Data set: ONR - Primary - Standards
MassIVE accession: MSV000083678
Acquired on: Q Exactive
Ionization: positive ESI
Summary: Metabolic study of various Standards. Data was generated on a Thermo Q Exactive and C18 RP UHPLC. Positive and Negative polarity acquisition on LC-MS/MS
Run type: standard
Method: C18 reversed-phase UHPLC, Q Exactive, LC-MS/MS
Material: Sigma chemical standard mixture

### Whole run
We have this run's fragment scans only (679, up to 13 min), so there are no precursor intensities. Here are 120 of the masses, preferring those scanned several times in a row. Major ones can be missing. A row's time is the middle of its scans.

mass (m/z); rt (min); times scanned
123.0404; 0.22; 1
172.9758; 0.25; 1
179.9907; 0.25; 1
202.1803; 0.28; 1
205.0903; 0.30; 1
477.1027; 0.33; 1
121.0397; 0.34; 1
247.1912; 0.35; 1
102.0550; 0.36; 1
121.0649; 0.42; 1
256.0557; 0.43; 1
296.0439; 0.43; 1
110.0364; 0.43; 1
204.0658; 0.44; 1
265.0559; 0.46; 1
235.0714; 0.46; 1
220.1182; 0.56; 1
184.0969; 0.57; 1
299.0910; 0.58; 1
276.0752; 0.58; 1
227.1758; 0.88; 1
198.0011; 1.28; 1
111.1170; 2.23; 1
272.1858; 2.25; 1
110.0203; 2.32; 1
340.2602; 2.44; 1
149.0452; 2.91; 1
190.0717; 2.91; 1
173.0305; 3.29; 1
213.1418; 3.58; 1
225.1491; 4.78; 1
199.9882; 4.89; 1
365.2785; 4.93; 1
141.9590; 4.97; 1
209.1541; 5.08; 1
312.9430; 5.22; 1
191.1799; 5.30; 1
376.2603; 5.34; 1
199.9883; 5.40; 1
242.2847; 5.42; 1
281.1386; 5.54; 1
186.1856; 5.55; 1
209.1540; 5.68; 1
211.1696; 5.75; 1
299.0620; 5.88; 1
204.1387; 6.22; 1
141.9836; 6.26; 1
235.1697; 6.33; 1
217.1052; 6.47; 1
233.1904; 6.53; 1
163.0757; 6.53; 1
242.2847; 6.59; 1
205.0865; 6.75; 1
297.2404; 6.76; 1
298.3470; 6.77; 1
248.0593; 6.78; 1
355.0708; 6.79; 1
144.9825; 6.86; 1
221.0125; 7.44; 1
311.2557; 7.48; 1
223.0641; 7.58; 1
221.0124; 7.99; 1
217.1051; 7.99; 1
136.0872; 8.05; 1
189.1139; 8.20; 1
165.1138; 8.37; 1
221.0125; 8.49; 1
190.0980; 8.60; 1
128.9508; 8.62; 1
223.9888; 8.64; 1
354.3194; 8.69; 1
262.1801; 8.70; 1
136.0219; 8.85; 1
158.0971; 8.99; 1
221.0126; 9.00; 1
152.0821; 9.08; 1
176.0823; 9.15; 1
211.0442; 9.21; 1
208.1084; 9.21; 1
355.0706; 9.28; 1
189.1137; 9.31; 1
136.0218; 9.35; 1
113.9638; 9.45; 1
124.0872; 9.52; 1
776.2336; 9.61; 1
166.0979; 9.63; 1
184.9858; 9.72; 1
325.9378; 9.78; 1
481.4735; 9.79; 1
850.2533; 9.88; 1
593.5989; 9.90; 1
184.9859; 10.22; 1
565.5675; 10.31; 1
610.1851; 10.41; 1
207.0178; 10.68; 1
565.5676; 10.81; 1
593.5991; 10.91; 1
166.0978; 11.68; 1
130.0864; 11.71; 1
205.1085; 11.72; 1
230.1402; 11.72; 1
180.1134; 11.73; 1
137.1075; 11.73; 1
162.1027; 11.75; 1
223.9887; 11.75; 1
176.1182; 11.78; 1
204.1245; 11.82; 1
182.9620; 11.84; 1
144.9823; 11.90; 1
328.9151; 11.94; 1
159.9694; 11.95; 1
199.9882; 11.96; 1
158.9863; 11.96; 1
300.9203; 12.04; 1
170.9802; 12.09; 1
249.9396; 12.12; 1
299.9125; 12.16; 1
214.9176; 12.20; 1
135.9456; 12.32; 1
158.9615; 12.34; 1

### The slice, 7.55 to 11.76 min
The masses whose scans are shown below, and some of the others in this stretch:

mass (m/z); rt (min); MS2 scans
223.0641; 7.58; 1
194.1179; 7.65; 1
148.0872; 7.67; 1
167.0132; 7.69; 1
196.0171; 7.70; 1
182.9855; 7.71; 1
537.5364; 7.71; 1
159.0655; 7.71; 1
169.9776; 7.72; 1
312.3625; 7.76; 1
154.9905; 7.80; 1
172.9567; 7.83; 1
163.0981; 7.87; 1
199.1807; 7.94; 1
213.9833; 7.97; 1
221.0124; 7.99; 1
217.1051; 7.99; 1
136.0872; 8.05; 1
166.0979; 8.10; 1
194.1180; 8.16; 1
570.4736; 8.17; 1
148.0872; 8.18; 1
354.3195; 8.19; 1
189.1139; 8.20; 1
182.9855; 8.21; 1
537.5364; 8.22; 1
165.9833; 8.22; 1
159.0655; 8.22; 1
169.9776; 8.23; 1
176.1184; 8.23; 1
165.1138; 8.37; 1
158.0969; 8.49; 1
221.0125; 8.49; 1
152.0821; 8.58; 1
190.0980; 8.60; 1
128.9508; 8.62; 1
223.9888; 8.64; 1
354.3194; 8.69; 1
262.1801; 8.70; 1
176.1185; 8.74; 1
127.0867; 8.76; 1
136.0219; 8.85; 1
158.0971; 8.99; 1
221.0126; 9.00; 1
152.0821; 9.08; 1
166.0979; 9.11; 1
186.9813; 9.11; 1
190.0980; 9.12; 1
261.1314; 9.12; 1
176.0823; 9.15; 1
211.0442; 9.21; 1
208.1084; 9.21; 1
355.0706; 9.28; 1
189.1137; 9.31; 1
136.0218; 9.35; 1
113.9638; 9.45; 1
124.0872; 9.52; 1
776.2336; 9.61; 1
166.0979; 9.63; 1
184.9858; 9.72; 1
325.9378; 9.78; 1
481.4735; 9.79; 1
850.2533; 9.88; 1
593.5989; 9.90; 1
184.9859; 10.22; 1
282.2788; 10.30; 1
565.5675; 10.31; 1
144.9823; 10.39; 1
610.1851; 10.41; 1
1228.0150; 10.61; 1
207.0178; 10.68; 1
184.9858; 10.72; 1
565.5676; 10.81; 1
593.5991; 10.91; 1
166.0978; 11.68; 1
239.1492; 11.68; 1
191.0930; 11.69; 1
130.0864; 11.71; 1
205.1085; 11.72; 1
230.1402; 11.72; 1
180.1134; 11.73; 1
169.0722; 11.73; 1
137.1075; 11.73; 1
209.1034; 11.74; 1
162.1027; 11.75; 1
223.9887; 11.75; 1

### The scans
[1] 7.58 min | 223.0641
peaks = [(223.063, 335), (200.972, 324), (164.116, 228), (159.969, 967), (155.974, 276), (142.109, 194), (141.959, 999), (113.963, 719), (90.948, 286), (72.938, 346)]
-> Reads as inorganic or metal-containing ion. Estimated probability 0.80.

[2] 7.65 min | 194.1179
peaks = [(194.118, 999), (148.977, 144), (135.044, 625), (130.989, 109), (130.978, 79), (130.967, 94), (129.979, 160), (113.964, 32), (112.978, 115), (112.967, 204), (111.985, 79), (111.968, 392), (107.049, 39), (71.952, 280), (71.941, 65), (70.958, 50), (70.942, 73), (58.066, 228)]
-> Likely formula C11H16NO2 ([M]+, ion C11H16NO2+).

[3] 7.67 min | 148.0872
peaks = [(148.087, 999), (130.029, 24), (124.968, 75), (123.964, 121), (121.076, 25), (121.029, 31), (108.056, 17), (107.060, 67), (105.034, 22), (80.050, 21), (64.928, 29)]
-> Tentative composition C8H10N3+.

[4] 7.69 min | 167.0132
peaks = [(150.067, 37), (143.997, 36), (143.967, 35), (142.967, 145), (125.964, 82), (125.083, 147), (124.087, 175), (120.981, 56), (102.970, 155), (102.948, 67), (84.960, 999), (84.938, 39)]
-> Reads as inorganic or metal-containing ion. Estimated probability 0.80.

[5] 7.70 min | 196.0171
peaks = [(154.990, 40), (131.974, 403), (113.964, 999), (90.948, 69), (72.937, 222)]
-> Reads as inorganic or metal-containing ion. Estimated probability 0.80.

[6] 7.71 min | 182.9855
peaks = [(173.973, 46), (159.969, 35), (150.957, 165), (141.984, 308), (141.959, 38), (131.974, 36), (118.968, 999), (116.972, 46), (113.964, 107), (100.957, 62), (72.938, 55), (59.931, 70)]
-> Reads as inorganic or metal-containing ion. Estimated probability 0.80.

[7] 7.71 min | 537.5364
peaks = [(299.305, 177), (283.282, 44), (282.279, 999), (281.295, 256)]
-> [M+H]+ of C34H68N2O2; a weak lead is N-[2-(hexadecanoylamino)ethyl]hexadecanamide, CCCCCCCCCCCCCCCC(=O)NCCNC(=O)CCCCCCCCCCCCCCC or something close to it. Estimated probability 0.68. Class: Fatty Acyls.
Annotated peaks: 281.295 = C18H37N2+; 282.279 = C18H36NO+; 299.305 = C18H39N2O+

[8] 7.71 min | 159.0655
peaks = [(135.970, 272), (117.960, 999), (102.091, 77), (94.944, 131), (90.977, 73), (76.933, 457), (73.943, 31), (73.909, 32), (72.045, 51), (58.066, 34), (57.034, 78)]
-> Reads as inorganic or metal-containing ion. Estimated probability 0.80.

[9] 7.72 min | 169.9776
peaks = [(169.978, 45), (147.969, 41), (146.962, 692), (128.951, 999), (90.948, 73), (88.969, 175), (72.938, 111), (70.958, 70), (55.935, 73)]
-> Reads as inorganic or metal-containing ion. Estimated probability 0.80.

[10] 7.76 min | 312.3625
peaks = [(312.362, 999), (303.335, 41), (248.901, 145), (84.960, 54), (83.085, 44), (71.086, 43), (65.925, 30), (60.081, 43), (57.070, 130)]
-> No confident formula. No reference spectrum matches.

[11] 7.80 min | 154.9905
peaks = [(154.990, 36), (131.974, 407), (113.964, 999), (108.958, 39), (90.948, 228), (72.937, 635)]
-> Reads as inorganic or metal-containing ion. Estimated probability 0.80.

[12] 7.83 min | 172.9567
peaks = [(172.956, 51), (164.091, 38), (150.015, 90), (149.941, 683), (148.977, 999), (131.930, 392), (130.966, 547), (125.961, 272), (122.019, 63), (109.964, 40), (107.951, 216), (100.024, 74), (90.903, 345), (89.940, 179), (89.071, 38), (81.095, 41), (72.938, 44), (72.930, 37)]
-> Reads as inorganic or metal-containing ion. Estimated probability 0.80.

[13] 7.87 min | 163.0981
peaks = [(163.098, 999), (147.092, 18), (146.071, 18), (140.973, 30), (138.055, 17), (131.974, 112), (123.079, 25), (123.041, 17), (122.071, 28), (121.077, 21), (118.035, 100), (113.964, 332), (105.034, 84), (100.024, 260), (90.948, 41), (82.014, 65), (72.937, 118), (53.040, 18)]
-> Tentative composition C8H11N4+. This spectrum alone may not be enough to confirm it.

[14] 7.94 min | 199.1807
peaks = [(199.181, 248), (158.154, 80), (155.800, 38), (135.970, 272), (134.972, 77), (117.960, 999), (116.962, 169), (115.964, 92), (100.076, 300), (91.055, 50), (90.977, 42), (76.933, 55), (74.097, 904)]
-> Likely formula C11H22N2O ([M+H]+, ion C11H23N2O+).

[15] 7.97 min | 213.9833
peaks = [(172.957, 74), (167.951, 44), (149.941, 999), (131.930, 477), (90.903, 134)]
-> Reads as inorganic or metal-containing ion. Estimated probability 0.80.

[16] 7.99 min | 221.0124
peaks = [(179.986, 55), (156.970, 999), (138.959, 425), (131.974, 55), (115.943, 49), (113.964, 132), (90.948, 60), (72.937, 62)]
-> Reads as inorganic or metal-containing ion. Estimated probability 0.80.

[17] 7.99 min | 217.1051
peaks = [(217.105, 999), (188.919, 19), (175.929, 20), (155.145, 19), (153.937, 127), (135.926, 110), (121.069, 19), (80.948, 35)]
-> Reads as inorganic or metal-containing ion. Estimated probability 0.80.

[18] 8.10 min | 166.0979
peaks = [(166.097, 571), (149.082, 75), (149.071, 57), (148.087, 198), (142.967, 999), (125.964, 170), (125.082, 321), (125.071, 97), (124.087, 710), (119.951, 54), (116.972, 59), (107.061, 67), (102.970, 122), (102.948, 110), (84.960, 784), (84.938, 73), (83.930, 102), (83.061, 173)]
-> Likely formula C8H11N3O ([M+H]+, ion C8H12N3O+). Much of the strong signal is not assigned to this ion.

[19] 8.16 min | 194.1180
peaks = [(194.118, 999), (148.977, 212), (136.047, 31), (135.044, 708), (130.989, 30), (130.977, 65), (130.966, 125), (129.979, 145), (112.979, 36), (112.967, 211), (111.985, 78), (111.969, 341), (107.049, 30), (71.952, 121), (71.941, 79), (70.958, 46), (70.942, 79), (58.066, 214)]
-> Likely formula C11H16NO2 ([M]+, ion C11H16NO2+).

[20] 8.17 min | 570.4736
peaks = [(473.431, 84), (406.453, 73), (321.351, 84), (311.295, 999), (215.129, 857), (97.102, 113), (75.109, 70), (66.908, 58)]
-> Formula candidates: C33H64NO6+, score 0.87. Under C33H64NO6+: fragments: 321.351 C23H45+, 311.295 C20H39O2+, 215.129 C11H19O4+, 97.102 C7H13+. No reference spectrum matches.

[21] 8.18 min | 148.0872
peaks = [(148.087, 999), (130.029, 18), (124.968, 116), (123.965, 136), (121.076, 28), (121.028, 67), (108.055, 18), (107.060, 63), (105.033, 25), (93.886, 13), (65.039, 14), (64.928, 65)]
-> Tentative composition C8H10N3+. A better scan would help confirm this.

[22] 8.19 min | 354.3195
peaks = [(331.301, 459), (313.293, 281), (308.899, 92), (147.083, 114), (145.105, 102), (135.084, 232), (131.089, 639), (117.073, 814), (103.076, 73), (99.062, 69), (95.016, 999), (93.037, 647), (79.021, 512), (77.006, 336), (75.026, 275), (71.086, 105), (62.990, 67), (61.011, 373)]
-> No confident formula. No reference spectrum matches.

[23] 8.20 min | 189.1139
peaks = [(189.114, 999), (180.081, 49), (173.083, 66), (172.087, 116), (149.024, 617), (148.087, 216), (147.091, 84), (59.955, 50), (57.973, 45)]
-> Composition C10H13N4+; not identified further.

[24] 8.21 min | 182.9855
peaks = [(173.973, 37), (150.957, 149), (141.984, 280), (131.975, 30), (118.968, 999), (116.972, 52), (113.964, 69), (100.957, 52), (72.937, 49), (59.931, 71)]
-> Reads as inorganic or metal-containing ion. Estimated probability 0.80.

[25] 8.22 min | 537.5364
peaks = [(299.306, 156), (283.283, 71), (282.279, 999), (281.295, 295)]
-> [M+H]+ of C34H68N2O2; a weak lead is N-[2-(hexadecanoylamino)ethyl]hexadecanamide, CCCCCCCCCCCCCCCC(=O)NCCNC(=O)CCCCCCCCCCCCCCC or something close to it. Estimated probability 0.68. Class: Fatty Acyls.
Annotated peaks: 281.295 = C18H37N2+; 282.279 = C18H36NO+; 299.306 = C18H39N2O+

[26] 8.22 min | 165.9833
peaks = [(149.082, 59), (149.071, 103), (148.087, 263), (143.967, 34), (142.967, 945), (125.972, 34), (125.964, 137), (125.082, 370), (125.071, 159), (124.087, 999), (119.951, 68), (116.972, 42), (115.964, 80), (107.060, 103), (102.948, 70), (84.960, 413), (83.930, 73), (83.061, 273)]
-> Reads as inorganic or metal-containing ion. A better scan would help confirm this. Estimated probability 0.78.

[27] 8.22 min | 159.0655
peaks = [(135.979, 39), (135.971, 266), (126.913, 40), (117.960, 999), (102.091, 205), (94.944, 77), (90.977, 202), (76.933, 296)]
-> Reads as inorganic or metal-containing ion. Estimated probability 0.80.

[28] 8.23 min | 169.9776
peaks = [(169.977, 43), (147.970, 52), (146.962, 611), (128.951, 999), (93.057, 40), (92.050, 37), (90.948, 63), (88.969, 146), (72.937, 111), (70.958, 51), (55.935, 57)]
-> Reads as inorganic or metal-containing ion. Estimated probability 0.80.

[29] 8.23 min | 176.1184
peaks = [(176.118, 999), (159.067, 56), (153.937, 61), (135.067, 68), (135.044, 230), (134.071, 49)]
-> Tentative composition C10H14N3+. This spectrum alone may not be enough to confirm it.

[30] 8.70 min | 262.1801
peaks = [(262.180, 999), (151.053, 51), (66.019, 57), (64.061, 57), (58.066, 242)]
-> Tentative composition C16H24NO2+. Estimated probability 0.89.
Annotated peaks: 58.066 = C3H8N+; 262.180 = C16H24NO2+ (precursor)

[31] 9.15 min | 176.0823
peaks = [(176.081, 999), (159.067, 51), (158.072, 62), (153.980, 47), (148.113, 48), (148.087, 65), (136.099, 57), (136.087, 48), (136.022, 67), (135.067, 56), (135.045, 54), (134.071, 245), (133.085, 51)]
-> Likely formula C9H9N3O ([M+H]+, ion C9H10N3O+).

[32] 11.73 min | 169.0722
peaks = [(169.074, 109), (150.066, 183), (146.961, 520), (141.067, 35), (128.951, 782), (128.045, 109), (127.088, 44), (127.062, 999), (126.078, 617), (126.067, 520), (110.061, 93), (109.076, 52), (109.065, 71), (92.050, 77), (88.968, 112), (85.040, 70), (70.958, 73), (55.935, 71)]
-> Likely formula C6H8N4O2 ([M+H]+, ion C6H9N4O2+).

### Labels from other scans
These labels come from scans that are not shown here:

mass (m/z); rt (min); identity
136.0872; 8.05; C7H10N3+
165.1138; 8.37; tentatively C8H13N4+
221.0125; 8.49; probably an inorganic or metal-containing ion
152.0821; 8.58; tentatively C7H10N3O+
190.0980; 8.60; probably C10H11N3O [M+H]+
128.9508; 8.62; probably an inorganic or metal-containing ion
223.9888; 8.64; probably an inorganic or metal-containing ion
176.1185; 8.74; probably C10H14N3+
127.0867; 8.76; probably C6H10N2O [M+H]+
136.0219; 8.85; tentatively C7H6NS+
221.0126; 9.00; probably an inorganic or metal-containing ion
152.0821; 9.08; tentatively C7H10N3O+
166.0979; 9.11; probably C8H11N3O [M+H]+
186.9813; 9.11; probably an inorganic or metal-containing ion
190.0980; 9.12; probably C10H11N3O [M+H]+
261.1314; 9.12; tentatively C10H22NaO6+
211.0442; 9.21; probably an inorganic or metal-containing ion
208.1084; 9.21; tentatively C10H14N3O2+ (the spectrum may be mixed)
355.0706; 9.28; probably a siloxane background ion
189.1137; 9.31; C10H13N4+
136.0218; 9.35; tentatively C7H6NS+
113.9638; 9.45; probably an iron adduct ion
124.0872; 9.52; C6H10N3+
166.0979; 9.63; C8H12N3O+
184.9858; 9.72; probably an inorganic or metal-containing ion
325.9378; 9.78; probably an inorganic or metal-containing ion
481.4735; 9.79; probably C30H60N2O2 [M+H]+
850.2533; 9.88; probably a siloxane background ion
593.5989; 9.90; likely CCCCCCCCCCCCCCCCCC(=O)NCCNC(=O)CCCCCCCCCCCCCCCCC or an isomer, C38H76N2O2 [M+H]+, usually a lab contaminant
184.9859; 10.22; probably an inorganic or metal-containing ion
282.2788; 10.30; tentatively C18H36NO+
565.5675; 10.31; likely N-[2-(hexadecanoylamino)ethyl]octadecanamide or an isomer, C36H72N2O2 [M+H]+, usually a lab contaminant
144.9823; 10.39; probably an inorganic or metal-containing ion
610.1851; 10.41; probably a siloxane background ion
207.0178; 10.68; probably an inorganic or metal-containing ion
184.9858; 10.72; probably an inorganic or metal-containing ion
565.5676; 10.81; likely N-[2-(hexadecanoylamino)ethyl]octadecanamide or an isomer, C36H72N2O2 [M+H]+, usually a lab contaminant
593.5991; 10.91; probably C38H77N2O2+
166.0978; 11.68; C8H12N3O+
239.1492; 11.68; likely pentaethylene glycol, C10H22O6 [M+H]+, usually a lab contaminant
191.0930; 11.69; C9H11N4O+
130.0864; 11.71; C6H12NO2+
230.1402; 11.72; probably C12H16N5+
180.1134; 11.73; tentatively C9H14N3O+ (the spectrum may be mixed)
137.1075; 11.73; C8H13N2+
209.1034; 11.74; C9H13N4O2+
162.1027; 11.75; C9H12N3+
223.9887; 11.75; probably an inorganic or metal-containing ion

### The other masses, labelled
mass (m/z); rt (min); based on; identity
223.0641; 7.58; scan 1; probably an inorganic or metal-containing ion
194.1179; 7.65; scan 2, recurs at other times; probably C11H16NO2 [M]+ (perhaps background, or a peak's tail)
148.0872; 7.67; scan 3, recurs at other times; tentatively C8H10N3+ (perhaps background, or a peak's tail)
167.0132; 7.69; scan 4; probably an inorganic or metal-containing ion
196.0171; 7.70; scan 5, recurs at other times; probably an inorganic or metal-containing ion (perhaps background, or a peak's tail)
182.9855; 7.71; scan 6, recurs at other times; probably an inorganic or metal-containing ion (perhaps background, or a peak's tail)
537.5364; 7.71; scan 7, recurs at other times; tentatively N-[2-(hexadecanoylamino)ethyl]hexadecanamide or an isomer, C34H68N2O2 [M+H]+, usually a lab contaminant (perhaps background, or a peak's tail)
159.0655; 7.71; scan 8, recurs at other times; probably an inorganic or metal-containing ion (perhaps background, or a peak's tail)
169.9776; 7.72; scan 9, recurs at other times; probably an inorganic or metal-containing ion (perhaps background, or a peak's tail)
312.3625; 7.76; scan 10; unknown
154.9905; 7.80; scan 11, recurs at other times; probably an inorganic or metal-containing ion (perhaps background, or a peak's tail)
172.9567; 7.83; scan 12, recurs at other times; probably an inorganic or metal-containing ion (perhaps background, or a peak's tail)
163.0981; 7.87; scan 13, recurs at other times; tentatively C8H11N4+ (perhaps background, or a peak's tail)
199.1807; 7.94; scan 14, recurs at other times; probably C11H22N2O [M+H]+ (perhaps background, or a peak's tail)
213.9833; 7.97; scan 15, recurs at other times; probably an inorganic or metal-containing ion (perhaps background, or a peak's tail)
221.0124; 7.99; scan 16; probably an inorganic or metal-containing ion
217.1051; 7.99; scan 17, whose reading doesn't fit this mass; unknown
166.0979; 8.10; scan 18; probably C8H11N3O [M+H]+ (the spectrum may be mixed)
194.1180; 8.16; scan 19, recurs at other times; probably C11H16NO2 [M]+ (perhaps background, or a peak's tail)
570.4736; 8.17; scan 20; unknown
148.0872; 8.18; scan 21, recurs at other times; tentatively C8H10N3+ (perhaps background, or a peak's tail)
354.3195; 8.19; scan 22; unknown
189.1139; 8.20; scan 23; probably C10H13N4+
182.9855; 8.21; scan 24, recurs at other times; probably an inorganic or metal-containing ion (perhaps background, or a peak's tail)
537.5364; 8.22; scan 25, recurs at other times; tentatively N-[2-(hexadecanoylamino)ethyl]hexadecanamide or an isomer, C34H68N2O2 [M+H]+, usually a lab contaminant (perhaps background, or a peak's tail)
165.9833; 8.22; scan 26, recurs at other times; probably an inorganic or metal-containing ion (perhaps background, or a peak's tail)
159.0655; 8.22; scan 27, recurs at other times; probably an inorganic or metal-containing ion (perhaps background, or a peak's tail)
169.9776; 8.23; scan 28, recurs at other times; probably an inorganic or metal-containing ion (perhaps background, or a peak's tail)
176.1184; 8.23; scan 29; tentatively C10H14N3+
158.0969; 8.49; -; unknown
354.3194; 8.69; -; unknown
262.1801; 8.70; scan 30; tentatively C16H24NO2+
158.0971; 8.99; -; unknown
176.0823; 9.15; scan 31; probably C9H9N3O [M+H]+
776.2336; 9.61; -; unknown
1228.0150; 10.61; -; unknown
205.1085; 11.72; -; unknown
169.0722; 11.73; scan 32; probably C6H8N4O2 [M+H]+